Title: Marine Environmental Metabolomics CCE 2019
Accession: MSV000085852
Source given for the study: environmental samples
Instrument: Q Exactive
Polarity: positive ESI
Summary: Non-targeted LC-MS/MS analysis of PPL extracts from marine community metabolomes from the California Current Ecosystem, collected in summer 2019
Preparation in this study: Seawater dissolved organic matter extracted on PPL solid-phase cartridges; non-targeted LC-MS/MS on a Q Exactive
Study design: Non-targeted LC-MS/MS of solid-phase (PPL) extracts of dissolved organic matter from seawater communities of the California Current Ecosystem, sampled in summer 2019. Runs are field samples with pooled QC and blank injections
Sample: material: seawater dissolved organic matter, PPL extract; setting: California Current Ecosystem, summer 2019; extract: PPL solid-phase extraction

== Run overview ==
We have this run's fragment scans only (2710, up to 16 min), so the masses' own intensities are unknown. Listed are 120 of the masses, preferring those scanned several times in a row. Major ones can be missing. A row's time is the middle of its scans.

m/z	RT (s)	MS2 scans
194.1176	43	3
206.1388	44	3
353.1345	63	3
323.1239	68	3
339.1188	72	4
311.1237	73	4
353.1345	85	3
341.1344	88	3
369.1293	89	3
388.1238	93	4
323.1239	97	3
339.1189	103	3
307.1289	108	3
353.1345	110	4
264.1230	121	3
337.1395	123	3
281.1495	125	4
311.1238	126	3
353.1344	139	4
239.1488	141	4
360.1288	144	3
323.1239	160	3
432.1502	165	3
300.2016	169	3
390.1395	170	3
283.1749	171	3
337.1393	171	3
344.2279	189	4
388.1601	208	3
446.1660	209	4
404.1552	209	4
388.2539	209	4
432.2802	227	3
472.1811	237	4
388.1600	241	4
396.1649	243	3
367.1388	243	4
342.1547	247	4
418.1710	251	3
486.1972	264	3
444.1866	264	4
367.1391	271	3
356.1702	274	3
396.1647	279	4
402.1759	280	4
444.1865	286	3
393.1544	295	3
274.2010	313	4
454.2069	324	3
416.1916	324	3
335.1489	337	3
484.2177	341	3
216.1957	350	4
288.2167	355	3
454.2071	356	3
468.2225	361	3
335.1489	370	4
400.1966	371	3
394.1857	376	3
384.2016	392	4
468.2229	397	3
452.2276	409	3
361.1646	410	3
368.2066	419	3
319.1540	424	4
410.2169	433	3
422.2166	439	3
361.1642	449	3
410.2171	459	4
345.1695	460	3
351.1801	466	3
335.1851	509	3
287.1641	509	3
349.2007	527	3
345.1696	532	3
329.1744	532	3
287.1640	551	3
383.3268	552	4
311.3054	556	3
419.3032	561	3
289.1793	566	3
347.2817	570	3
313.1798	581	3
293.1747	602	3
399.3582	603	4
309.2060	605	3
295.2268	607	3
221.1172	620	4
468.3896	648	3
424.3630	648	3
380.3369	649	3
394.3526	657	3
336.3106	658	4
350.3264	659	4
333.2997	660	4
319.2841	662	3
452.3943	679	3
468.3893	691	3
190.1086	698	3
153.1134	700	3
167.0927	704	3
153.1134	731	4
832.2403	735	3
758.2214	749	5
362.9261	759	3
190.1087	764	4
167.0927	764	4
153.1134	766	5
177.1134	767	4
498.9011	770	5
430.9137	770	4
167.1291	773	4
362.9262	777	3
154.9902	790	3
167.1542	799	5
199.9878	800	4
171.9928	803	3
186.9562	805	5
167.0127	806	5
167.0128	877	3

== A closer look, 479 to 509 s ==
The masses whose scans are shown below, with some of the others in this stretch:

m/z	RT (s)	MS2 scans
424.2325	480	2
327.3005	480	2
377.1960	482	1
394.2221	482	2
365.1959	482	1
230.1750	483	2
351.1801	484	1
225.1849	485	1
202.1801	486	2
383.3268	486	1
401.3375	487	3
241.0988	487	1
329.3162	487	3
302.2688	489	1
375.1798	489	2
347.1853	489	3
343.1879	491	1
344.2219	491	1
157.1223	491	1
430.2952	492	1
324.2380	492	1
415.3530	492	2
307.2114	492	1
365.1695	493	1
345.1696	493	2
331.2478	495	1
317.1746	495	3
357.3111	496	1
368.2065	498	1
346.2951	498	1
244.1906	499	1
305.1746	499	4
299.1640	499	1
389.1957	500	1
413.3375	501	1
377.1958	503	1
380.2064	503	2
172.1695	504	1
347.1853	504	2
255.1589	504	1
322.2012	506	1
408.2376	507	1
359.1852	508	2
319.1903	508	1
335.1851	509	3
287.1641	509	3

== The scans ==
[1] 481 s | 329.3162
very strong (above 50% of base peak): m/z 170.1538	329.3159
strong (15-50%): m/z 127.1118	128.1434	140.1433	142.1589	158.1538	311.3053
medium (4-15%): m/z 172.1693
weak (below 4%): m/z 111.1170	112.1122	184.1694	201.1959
The ion is C19H41N2O2+. Confidence 0.96.
Peak assignments: 329.3159: C19H41N2O2+ precursor | 172.1693: C10H22NO+ | 170.1538: C10H20NO+ | 158.1538: C9H20NO+ | 142.1589: C9H20N+ | 140.1433: C9H18N+ | 128.1434: C8H18N+ | 127.1118: C8H15O+

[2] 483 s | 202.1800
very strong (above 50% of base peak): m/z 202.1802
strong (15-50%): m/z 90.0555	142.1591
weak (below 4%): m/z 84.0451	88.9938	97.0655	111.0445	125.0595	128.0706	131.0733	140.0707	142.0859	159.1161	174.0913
Ion C11H24NO2+, likely [M+H]+ of C11H23NO2; structure open. Confidence 0.98. Likely class: Carboxylic acids and derivatives.
Peak assignments: 202.1802: C11H24NO2+ precursor | 142.1591: C9H20N+ (C2H4O2 lost) | 90.0555: C3H8NO2+

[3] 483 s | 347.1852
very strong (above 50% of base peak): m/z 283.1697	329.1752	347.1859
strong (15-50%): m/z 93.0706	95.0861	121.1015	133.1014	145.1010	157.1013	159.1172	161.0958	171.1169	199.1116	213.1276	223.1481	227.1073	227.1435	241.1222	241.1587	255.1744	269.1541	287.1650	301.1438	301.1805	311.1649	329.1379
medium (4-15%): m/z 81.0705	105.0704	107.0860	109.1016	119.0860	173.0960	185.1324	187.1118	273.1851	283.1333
The ion is C20H27O5+. Confidence 1.00.
Peak assignments: 347.1859: C20H27O5+ precursor | 329.1752: C20H25O4+ (H2O lost) | 311.1649: C20H23O3+ (2 H2O lost) | 301.1805: C19H25O3+ (CH2O2 lost) | 301.1438: C18H21O4+ (C2H6O lost) | 287.1650: C18H23O3+ (C2H4O2 lost) | 283.1697: C19H23O2+ (CH2O2 + H2O lost) | 283.1333: C18H19O3+ | 273.1851: C18H25O2+ (C2H2O3 lost) | 269.1541: C18H21O2+ (C2H6O3 lost) | 255.1744: C18H23O+ (C2H4O4 lost) | 241.1587: C17H21O+ | 241.1222: C16H17O2+ | 227.1435: C16H19O+ | 227.1073: C15H15O2+ | 223.1481: C17H19+ | 213.1276: C15H17O+ | 199.1116: C14H15O+ | 187.1118: C13H15O+ | 185.1324: C14H17+ | 173.0960: C12H13O+ | 171.1169: C13H15+ | 161.0958: C11H13O+ | 159.1172: C12H15+ | 157.1013: C12H13+ | 145.1010: C11H13+ | 133.1014: C10H13+ | 121.1015: C9H13+ | 119.0860: C9H11+ | 109.1016: C8H13+ | 107.0860: C8H11+ | 105.0704: C8H9+ | 95.0861: C7H11+ | 93.0706: C7H9+ | 81.0705: C6H9+

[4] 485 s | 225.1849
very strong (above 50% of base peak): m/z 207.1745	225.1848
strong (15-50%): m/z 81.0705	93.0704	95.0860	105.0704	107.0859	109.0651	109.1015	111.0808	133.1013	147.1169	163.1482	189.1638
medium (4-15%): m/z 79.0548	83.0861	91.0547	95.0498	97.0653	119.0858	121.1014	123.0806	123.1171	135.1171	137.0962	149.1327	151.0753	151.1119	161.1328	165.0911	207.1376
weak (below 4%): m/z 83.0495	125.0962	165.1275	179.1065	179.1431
The ion is C14H25O2+. Confidence 1.00.
Peak assignments: 225.1848: C14H25O2+ precursor | 207.1745: C14H23O+ (H2O lost) | 189.1638: C14H21+ (2 H2O lost) | 179.1431: C12H19O+ (C2H6O lost) | 165.1275: C11H17O+ (C3H8O lost) | 163.1482: C12H19+ (C2H6O2 lost) | 161.1328: C12H17+ | 151.1119: C10H15O+ (C4H10O lost) | 149.1327: C11H17+ (C3H8O2 lost) | 147.1169: C11H15+ | 137.0962: C9H13O+ (C5H12O lost) | 135.1171: C10H15+ (C4H10O2 lost) | 125.0962: C8H13O+ | 123.1171: C9H15+ | 123.0806: C8H11O+ | 121.1014: C9H13+ | 119.0858: C9H11+ | 111.0808: C7H11O+ | 109.1015: C8H13+ | 109.0651: C7H9O+ | 107.0859: C8H11+ | 105.0704: C8H9+ | 97.0653: C6H9O+ | 95.0860: C7H11+ | 95.0498: C6H7O+ | 93.0704: C7H9+ | 91.0547: C7H7+ | 83.0861: C6H11+ | 83.0495: C5H7O+ | 81.0705: C6H9+ | 79.0548: C6H7+

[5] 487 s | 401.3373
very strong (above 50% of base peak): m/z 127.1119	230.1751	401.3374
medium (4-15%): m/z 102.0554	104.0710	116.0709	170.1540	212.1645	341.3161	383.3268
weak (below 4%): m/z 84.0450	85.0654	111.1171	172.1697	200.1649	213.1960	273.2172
Tentative composition C22H45N2O4+. Confidence 0.63.
Peak assignments: 401.3374: C22H45N2O4+ precursor | 383.3268: C22H43N2O3+ (H2O lost) | 230.1751: C12H24NO3+ | 212.1645: C12H22NO2+ | 170.1540: C10H20NO+ | 127.1119: C8H15O+ | 116.0709: C5H10NO2+ | 104.0710: C4H10NO2+ | 102.0554: C4H8NO2+

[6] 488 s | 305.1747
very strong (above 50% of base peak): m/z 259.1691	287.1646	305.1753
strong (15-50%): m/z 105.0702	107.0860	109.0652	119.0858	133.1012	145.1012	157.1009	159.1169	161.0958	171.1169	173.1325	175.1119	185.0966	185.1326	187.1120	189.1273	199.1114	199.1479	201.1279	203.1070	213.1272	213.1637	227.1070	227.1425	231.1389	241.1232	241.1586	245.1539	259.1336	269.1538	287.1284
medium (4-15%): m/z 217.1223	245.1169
The ion is C18H25O4+. Confidence 1.00.
Peak assignments: 305.1753: C18H25O4+ precursor | 287.1646: C18H23O3+ (H2O lost) | 269.1538: C18H21O2+ (2 H2O lost) | 259.1336: C16H19O3+ (C2H6O lost) | 245.1539: C16H21O2+ (C2H4O2 lost) | 241.1586: C17H21O+ (CH2O2 + H2O lost) | 241.1232: C16H17O2+ | 231.1389: C15H19O2+ (C3H6O2 lost) | 227.1070: C15H15O2+ | 217.1223: C14H17O2+ (C4H8O2 lost) | 213.1637: C16H21+ (C2H4O4 lost) | 213.1272: C15H17O+ (C3H8O3 lost) | 203.1070: C13H15O2+ | 201.1279: C14H17O+ | 199.1479: C15H19+ | 199.1114: C14H15O+ | 189.1273: C13H17O+ | 187.1120: C13H15O+ | 185.1326: C14H17+ | 185.0966: C13H13O+ | 175.1119: C12H15O+ | 173.1325: C13H17+ | 171.1169: C13H15+ | 161.0958: C11H13O+ | 159.1169: C12H15+ | 157.1009: C12H13+ | 145.1012: C11H13+ | 133.1012: C10H13+ | 119.0858: C9H11+ | 109.0652: C7H9O+ | 107.0860: C8H11+ | 105.0702: C8H9+

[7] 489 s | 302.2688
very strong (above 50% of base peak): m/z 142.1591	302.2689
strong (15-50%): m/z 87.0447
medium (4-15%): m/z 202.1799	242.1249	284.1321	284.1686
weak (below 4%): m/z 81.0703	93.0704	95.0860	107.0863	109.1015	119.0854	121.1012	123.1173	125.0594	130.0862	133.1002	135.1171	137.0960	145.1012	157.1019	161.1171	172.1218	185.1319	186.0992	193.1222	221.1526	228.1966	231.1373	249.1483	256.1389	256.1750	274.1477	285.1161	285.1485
Tentative composition C17H36NO3+. Confidence 0.85.
Peak assignments: 302.2689: C17H36NO3+ precursor | 202.1799: C11H24NO2+ | 161.1171: C8H17O3+ | 142.1591: C9H20N+ | 119.0854: C9H11+ | 109.1015: C8H13+ | 95.0860: C7H11+ | 87.0447: C4H7O2+

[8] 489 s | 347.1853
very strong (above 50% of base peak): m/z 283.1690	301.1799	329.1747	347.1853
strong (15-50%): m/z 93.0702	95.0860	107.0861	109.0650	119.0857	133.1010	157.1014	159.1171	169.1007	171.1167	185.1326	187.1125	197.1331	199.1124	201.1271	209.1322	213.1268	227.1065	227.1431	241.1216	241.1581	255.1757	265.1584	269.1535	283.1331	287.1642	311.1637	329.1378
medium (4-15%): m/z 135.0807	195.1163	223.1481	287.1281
The ion is C20H27O5+. Confidence 1.00.
Peak assignments: 347.1853: C20H27O5+ precursor | 329.1747: C20H25O4+ (H2O lost) | 301.1799: C19H25O3+ (CH2O2 lost) | 287.1642: C18H23O3+ (C2H4O2 lost) | 287.1281: C17H19O4+ (C3H8O lost) | 283.1331: C18H19O3+ | 269.1535: C18H21O2+ (C2H6O3 lost) | 255.1757: C18H23O+ (C2H4O4 lost) | 227.1431: C16H19O+ | 227.1065: C15H15O2+ | 223.1481: C17H19+ | 201.1271: C14H17O+ | 199.1124: C14H15O+ | 197.1331: C15H17+ | 187.1125: C13H15O+ | 185.1326: C14H17+ | 171.1167: C13H15+ | 159.1171: C12H15+ | 157.1014: C12H13+ | 135.0807: C9H11O+ | 133.1010: C10H13+ | 119.0857: C9H11+ | 109.0650: C7H9O+ | 107.0861: C8H11+ | 95.0860: C7H11+ | 93.0702: C7H9+

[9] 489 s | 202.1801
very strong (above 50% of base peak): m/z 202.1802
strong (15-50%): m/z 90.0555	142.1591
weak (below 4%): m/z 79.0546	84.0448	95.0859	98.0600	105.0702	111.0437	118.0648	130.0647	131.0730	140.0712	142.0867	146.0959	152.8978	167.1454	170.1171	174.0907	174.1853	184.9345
Ion C11H24NO2+, likely [M+H]+ of C11H23NO2; structure open. Confidence 0.96.
Peak assignments: 202.1802: C11H24NO2+ precursor | 142.1591: C9H20N+ (C2H4O2 lost) | 90.0555: C3H8NO2+ | 84.0448: C4H6NO+
Structure candidates for C11H23NO2 [M+H]+, most likely first: CCCCCC(CC)NC(C)C(=O)O, p=17% | 3-(octylamino)propanoic acid, CCCCCCCCNCCC(=O)O, p=5% | CCCCCC(CC)NCCC(=O)O (in silico), p=3% | not listed, p=75%

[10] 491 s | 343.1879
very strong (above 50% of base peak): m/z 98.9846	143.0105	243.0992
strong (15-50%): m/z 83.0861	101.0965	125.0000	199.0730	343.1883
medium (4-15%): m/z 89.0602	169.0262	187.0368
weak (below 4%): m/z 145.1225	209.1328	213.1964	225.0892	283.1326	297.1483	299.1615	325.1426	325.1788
Tentatively bis(2-butoxyethyl) 2-hydroxyethyl phosphate, CCCCOCCOP(=O)(OCCO)OCCOCCCC (C14H31O7P, [M+H]+). Confidence 0.63.
Peak assignments: 343.1883: C14H32O7P+ precursor | 243.0992: C8H20O6P+ | 199.0730: C6H16O5P+ | 187.0368: C4H12O6P+ | 169.0262: C4H10O5P+ | 143.0105: C2H8O5P+ | 125.0000: C2H6O4P+ | 101.0965: C6H13O+ | 98.9846: H4O4P+ | 89.0602: C4H9O2+ | 83.0861: C6H11+
Structure candidates for C14H31O7P [M+H]+, most likely first: bis(2-butoxyethyl) 2-hydroxyethyl phosphate, CCCCOCCOP(=O)(OCCO)OCCOCCCC, p=63% | CCCCOCCOCCOP(=O)(O)OCCOCCCC (in silico), p=5% | not listed, p=32%

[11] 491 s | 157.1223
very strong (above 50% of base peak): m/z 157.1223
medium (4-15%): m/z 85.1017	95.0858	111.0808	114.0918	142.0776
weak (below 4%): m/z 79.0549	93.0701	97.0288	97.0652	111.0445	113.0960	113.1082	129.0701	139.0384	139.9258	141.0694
The ion is C9H17O2+. Confidence 0.99.
Peak assignments: 157.1223: C9H17O2+ precursor | 113.0960: C7H13O+ (C2H4O lost) | 111.0808: C7H11O+ (C2H6O lost) | 97.0652: C6H9O+ (C3H8O lost) | 95.0858: C7H11+ (C2H6O2 lost) | 93.0701: C7H9+ | 85.1017: C6H13+ (C3H4O2 lost) | 79.0549: C6H7+
Structure candidates, most likely first: ethenyl heptanoate, C=COC(=O)CCCCCC as [M+H]+, p=5% | 2-hydroxyethyl heptanoate, CCCCCCC(=O)OCCO as [M+H-H2O]+, p=5% | not listed, p=90%

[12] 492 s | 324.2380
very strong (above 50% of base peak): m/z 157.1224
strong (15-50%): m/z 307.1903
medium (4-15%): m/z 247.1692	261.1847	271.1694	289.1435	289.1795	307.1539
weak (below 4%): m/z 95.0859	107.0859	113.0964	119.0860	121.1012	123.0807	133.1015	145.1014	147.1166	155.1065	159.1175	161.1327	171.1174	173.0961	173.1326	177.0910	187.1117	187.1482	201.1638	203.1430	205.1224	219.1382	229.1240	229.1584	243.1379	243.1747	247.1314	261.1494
Ion C15H34NO6+, likely [M+NH4]+ of C15H30O6; structure open. Confidence 0.98.
Peak assignments: 157.1224: C9H17O2+

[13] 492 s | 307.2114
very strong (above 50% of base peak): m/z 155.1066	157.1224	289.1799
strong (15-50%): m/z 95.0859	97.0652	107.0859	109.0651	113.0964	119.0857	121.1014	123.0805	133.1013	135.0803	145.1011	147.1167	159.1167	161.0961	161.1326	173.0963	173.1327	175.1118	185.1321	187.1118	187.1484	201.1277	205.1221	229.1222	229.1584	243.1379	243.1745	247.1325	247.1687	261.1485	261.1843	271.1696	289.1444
Appears at about the same time as scan 12, and together they fit one molecule, C15H30O6, as [M+NH4]+ there and [M+H]+ here. [M+H]+ of C15H30O6; a weak lead is 2-[2-[2-(2-hydroxyethoxy)ethoxy]ethoxy]ethyl heptanoate, CCCCCCC(=O)OCCOCCOCCOCCO or something close to it. Confidence 0.51.
Peak assignments: 205.1221: C13H17O2+ | 187.1484: C14H19+ | 175.1118: C12H15O+ | 173.1327: C13H17+ | 161.1326: C12H17+ | 161.0961: C11H13O+ | 159.1167: C12H15+ | 157.1224: C9H17O2+ | 155.1066: C9H15O2+ | 147.1167: C11H15+ | 145.1011: C11H13+ | 135.0803: C9H11O+ | 133.1013: C10H13+ | 123.0805: C8H11O+ | 121.1014: C9H13+ | 119.0857: C9H11+ | 113.0964: C7H13O+ | 109.0651: C7H9O+ | 107.0859: C8H11+ | 97.0652: C6H9O+ | 95.0859: C7H11+
Structure candidates for C15H30O6 [M+H]+, most likely first: 2-[2-[2-(2-hydroxyethoxy)ethoxy]ethoxy]ethyl heptanoate, CCCCCCC(=O)OCCOCCOCCOCCO, p=37% | not listed, p=63%

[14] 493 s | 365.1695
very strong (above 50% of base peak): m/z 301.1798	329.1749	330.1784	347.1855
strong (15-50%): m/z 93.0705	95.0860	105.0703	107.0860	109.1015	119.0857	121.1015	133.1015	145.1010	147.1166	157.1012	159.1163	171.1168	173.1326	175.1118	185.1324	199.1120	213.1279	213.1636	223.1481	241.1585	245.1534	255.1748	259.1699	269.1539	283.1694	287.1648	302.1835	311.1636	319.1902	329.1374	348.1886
Comes out with scan 10, and together they fit one molecule, C14H31O7P, as [M+H]+ there and [M+Na]+ here. Going by this scan only: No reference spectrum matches. No confident formula. Fragments with one fitting formula: 173.1326 C13H17+, 157.1012 C12H13+, 133.1015 C10H13+, 121.1015 C9H13+, 119.0857 C9H11+, 109.1015 C8H13+, 107.0860 C8H11+, 105.0703 C8H9+, 95.0860 C7H11+, 93.0705 C7H9+.

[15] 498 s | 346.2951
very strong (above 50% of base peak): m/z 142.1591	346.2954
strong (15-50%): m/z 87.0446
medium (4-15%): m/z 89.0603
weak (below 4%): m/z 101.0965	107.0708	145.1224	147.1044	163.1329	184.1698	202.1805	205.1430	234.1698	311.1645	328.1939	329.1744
The ion is C19H40NO4+. Confidence 0.99.
Peak assignments: 346.2954: C19H40NO4+ precursor | 202.1805: C11H24NO2+ | 145.1224: C8H17O2+ | 142.1591: C9H20N+ | 87.0446: C4H7O2+

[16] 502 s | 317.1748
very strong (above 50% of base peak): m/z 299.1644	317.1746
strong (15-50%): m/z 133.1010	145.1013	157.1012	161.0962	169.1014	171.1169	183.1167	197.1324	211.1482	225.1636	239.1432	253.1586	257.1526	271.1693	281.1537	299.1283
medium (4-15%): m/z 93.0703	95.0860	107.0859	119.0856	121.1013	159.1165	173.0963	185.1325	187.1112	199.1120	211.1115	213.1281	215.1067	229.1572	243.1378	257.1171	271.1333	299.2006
Ion C19H25O4+, likely [M+H]+ of C19H24O4; structure open. Confidence 0.75.
Peak assignments: 317.1746: C19H25O4+ precursor | 299.1644: C19H23O3+ (H2O lost) | 281.1537: C19H21O2+ (2 H2O lost) | 271.1693: C18H23O2+ (CH2O2 lost) | 271.1333: C17H19O3+ (C2H6O lost) | 257.1171: C16H17O3+ (C3H8O lost) | 253.1586: C18H21O+ (CH2O2 + H2O lost) | 239.1432: C17H19O+ (C2H6O3 lost) | 225.1636: C17H21+ (C2H4O4 lost) | 215.1067: C14H15O2+ | 213.1281: C15H17O+ | 211.1482: C16H19+ | 211.1115: C15H15O+ | 199.1120: C14H15O+ | 197.1324: C15H17+ | 185.1325: C14H17+ | 183.1167: C14H15+ | 173.0963: C12H13O+ | 171.1169: C13H15+ | 169.1014: C13H13+ | 161.0962: C11H13O+ | 159.1165: C12H15+ | 157.1012: C12H13+ | 145.1013: C11H13+ | 133.1010: C10H13+ | 121.1013: C9H13+ | 119.0856: C9H11+ | 107.0859: C8H11+ | 95.0860: C7H11+ | 93.0703: C7H9+

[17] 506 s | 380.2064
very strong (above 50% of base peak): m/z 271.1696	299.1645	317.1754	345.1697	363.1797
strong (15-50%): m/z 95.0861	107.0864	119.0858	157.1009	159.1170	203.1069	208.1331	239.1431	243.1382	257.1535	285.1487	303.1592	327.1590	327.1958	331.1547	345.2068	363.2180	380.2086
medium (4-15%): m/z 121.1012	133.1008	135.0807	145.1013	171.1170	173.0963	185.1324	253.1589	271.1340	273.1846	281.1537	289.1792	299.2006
The ion is C20H30NO6+. Confidence 1.00.
Peak assignments: 380.2086: C20H30NO6+ precursor | 345.1697: C20H25O5+ (H2O + NH3 lost) | 331.1547: C19H23O5+ | 317.1754: C19H25O4+ (CH5NO2 lost) | 303.1592: C18H23O4+ (C2H7NO2 lost) | 299.1645: C19H23O3+ | 285.1487: C18H21O3+ | 281.1537: C19H21O2+ | 271.1696: C18H23O2+ | 271.1340: C17H19O3+ | 257.1535: C17H21O2+ | 253.1589: C18H21O+ | 243.1382: C16H19O2+ | 239.1431: C17H19O+ | 208.1331: C12H18NO2+ | 203.1069: C13H15O2+ | 185.1324: C14H17+ | 173.0963: C12H13O+ | 171.1170: C13H15+ | 159.1170: C12H15+ | 157.1009: C12H13+ | 145.1013: C11H13+ | 135.0807: C9H11O+ | 133.1008: C10H13+ | 121.1012: C9H13+ | 119.0858: C9H11+ | 107.0864: C8H11+ | 95.0861: C7H11+

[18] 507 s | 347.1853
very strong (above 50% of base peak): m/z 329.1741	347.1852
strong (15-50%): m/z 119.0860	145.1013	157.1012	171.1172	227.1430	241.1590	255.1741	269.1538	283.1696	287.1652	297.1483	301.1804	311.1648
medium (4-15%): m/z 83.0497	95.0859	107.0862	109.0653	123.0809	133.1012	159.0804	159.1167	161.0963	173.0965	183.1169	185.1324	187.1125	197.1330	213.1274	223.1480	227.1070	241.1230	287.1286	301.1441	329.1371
The ion is C20H27O5+. Confidence 1.00.
Peak assignments: 347.1852: C20H27O5+ precursor | 311.1648: C20H23O3+ (2 H2O lost) | 301.1804: C19H25O3+ (CH2O2 lost) | 301.1441: C18H21O4+ (C2H6O lost) | 287.1652: C18H23O3+ (C2H4O2 lost) | 287.1286: C17H19O4+ (C3H8O lost) | 283.1696: C19H23O2+ (CH2O2 + H2O lost) | 269.1538: C18H21O2+ (C2H6O3 lost) | 241.1590: C17H21O+ | 241.1230: C16H17O2+ | 227.1430: C16H19O+ | 227.1070: C15H15O2+ | 223.1480: C17H19+ | 213.1274: C15H17O+ | 197.1330: C15H17+ | 187.1125: C13H15O+ | 185.1324: C14H17+ | 183.1169: C14H15+ | 173.0965: C12H13O+ | 171.1172: C13H15+ | 161.0963: C11H13O+ | 159.1167: C12H15+ | 159.0804: C11H11O+ | 157.1012: C12H13+ | 145.1013: C11H13+ | 133.1012: C10H13+ | 123.0809: C8H11O+ | 119.0860: C9H11+ | 109.0653: C7H9O+ | 107.0862: C8H11+ | 95.0859: C7H11+ | 83.0497: C5H7O+

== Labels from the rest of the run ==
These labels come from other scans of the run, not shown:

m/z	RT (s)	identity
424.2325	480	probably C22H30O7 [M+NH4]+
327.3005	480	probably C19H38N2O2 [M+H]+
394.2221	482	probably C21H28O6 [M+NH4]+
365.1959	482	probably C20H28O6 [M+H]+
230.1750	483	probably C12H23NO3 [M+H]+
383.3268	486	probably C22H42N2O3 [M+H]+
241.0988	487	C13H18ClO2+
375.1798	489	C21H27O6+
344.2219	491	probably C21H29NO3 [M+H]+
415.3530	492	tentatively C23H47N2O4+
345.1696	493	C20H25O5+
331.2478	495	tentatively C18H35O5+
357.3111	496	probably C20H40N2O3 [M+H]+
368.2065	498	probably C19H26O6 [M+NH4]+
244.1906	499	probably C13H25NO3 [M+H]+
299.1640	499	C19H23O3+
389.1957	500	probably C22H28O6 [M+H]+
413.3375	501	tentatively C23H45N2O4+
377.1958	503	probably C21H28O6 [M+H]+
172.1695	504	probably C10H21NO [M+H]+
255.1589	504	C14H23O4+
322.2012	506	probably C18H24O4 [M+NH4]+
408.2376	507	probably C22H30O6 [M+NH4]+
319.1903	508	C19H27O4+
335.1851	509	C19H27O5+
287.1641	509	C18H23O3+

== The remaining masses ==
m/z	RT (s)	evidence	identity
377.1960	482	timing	probably [M+H]+ of the molecule that gives 394.2221 (C21H28O6)
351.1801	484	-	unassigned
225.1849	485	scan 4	C14H25O2+
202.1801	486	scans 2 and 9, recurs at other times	probably C11H23NO2 [M+H]+ (perhaps background, or a peak's tail)
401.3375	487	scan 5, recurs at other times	tentatively C22H45N2O4+ (perhaps background, or a peak's tail)
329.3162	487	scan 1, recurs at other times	C19H41N2O2+ (perhaps background, or a peak's tail)
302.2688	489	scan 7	tentatively C17H36NO3+
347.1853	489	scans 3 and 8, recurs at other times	C20H27O5+ (perhaps background, or a peak's tail)
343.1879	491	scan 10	tentatively bis(2-butoxyethyl) 2-hydroxyethyl phosphate, C14H31O7P [M+H]+, usually a lab contaminant
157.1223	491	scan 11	C9H17O2+
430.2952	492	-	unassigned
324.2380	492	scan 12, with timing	probably [M+NH4]+ of the molecule that gives 307.2114 (C15H30O6), usually a lab contaminant
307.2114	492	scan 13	tentatively 2-[2-[2-(2-hydroxyethoxy)ethoxy]ethoxy]ethyl heptanoate or an isomer, C15H30O6 [M+H]+, usually a lab contaminant
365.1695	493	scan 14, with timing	probably [M+Na]+ of the molecule that gives 343.1879 (tentatively bis(2-butoxyethyl) 2-hydroxyethyl phosphate), usually a lab contaminant
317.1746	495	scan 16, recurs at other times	probably C19H24O4 [M+H]+ (perhaps background, or a peak's tail)
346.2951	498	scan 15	C19H40NO4+
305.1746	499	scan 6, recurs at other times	C18H25O4+ (perhaps background, or a peak's tail)
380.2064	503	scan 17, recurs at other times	C20H30NO6+ (perhaps background, or a peak's tail)
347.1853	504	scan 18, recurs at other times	C20H27O5+ (perhaps background, or a peak's tail)
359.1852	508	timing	probably [M+H-H2O]+ of the molecule that gives 377.1958 (C21H28O6)

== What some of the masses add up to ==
- At 482 s, 2 masses probably come from one molecule, C21H28O6: 394.2221 [M+NH4]+ and 377.1960 [M+H]+.
- At 491 s, 2 masses probably come from one molecule, tentatively bis(2-butoxyethyl) 2-hydroxyethyl phosphate (C14H31O7P), usually a lab contaminant: 343.1879 [M+H]+ and 365.1695 [M+Na]+.
- At 492 s, 2 masses probably come from one molecule, tentatively 2-[2-[2-(2-hydroxyethoxy)ethoxy]ethoxy]ethyl heptanoate or an isomer (C15H30O6), usually a lab contaminant: 307.2114 [M+H]+ and 324.2380 [M+NH4]+.
- At 503 s, 2 masses probably come from one molecule, C21H28O6: 377.1958 [M+H]+ and 359.1852 [M+H-H2O]+.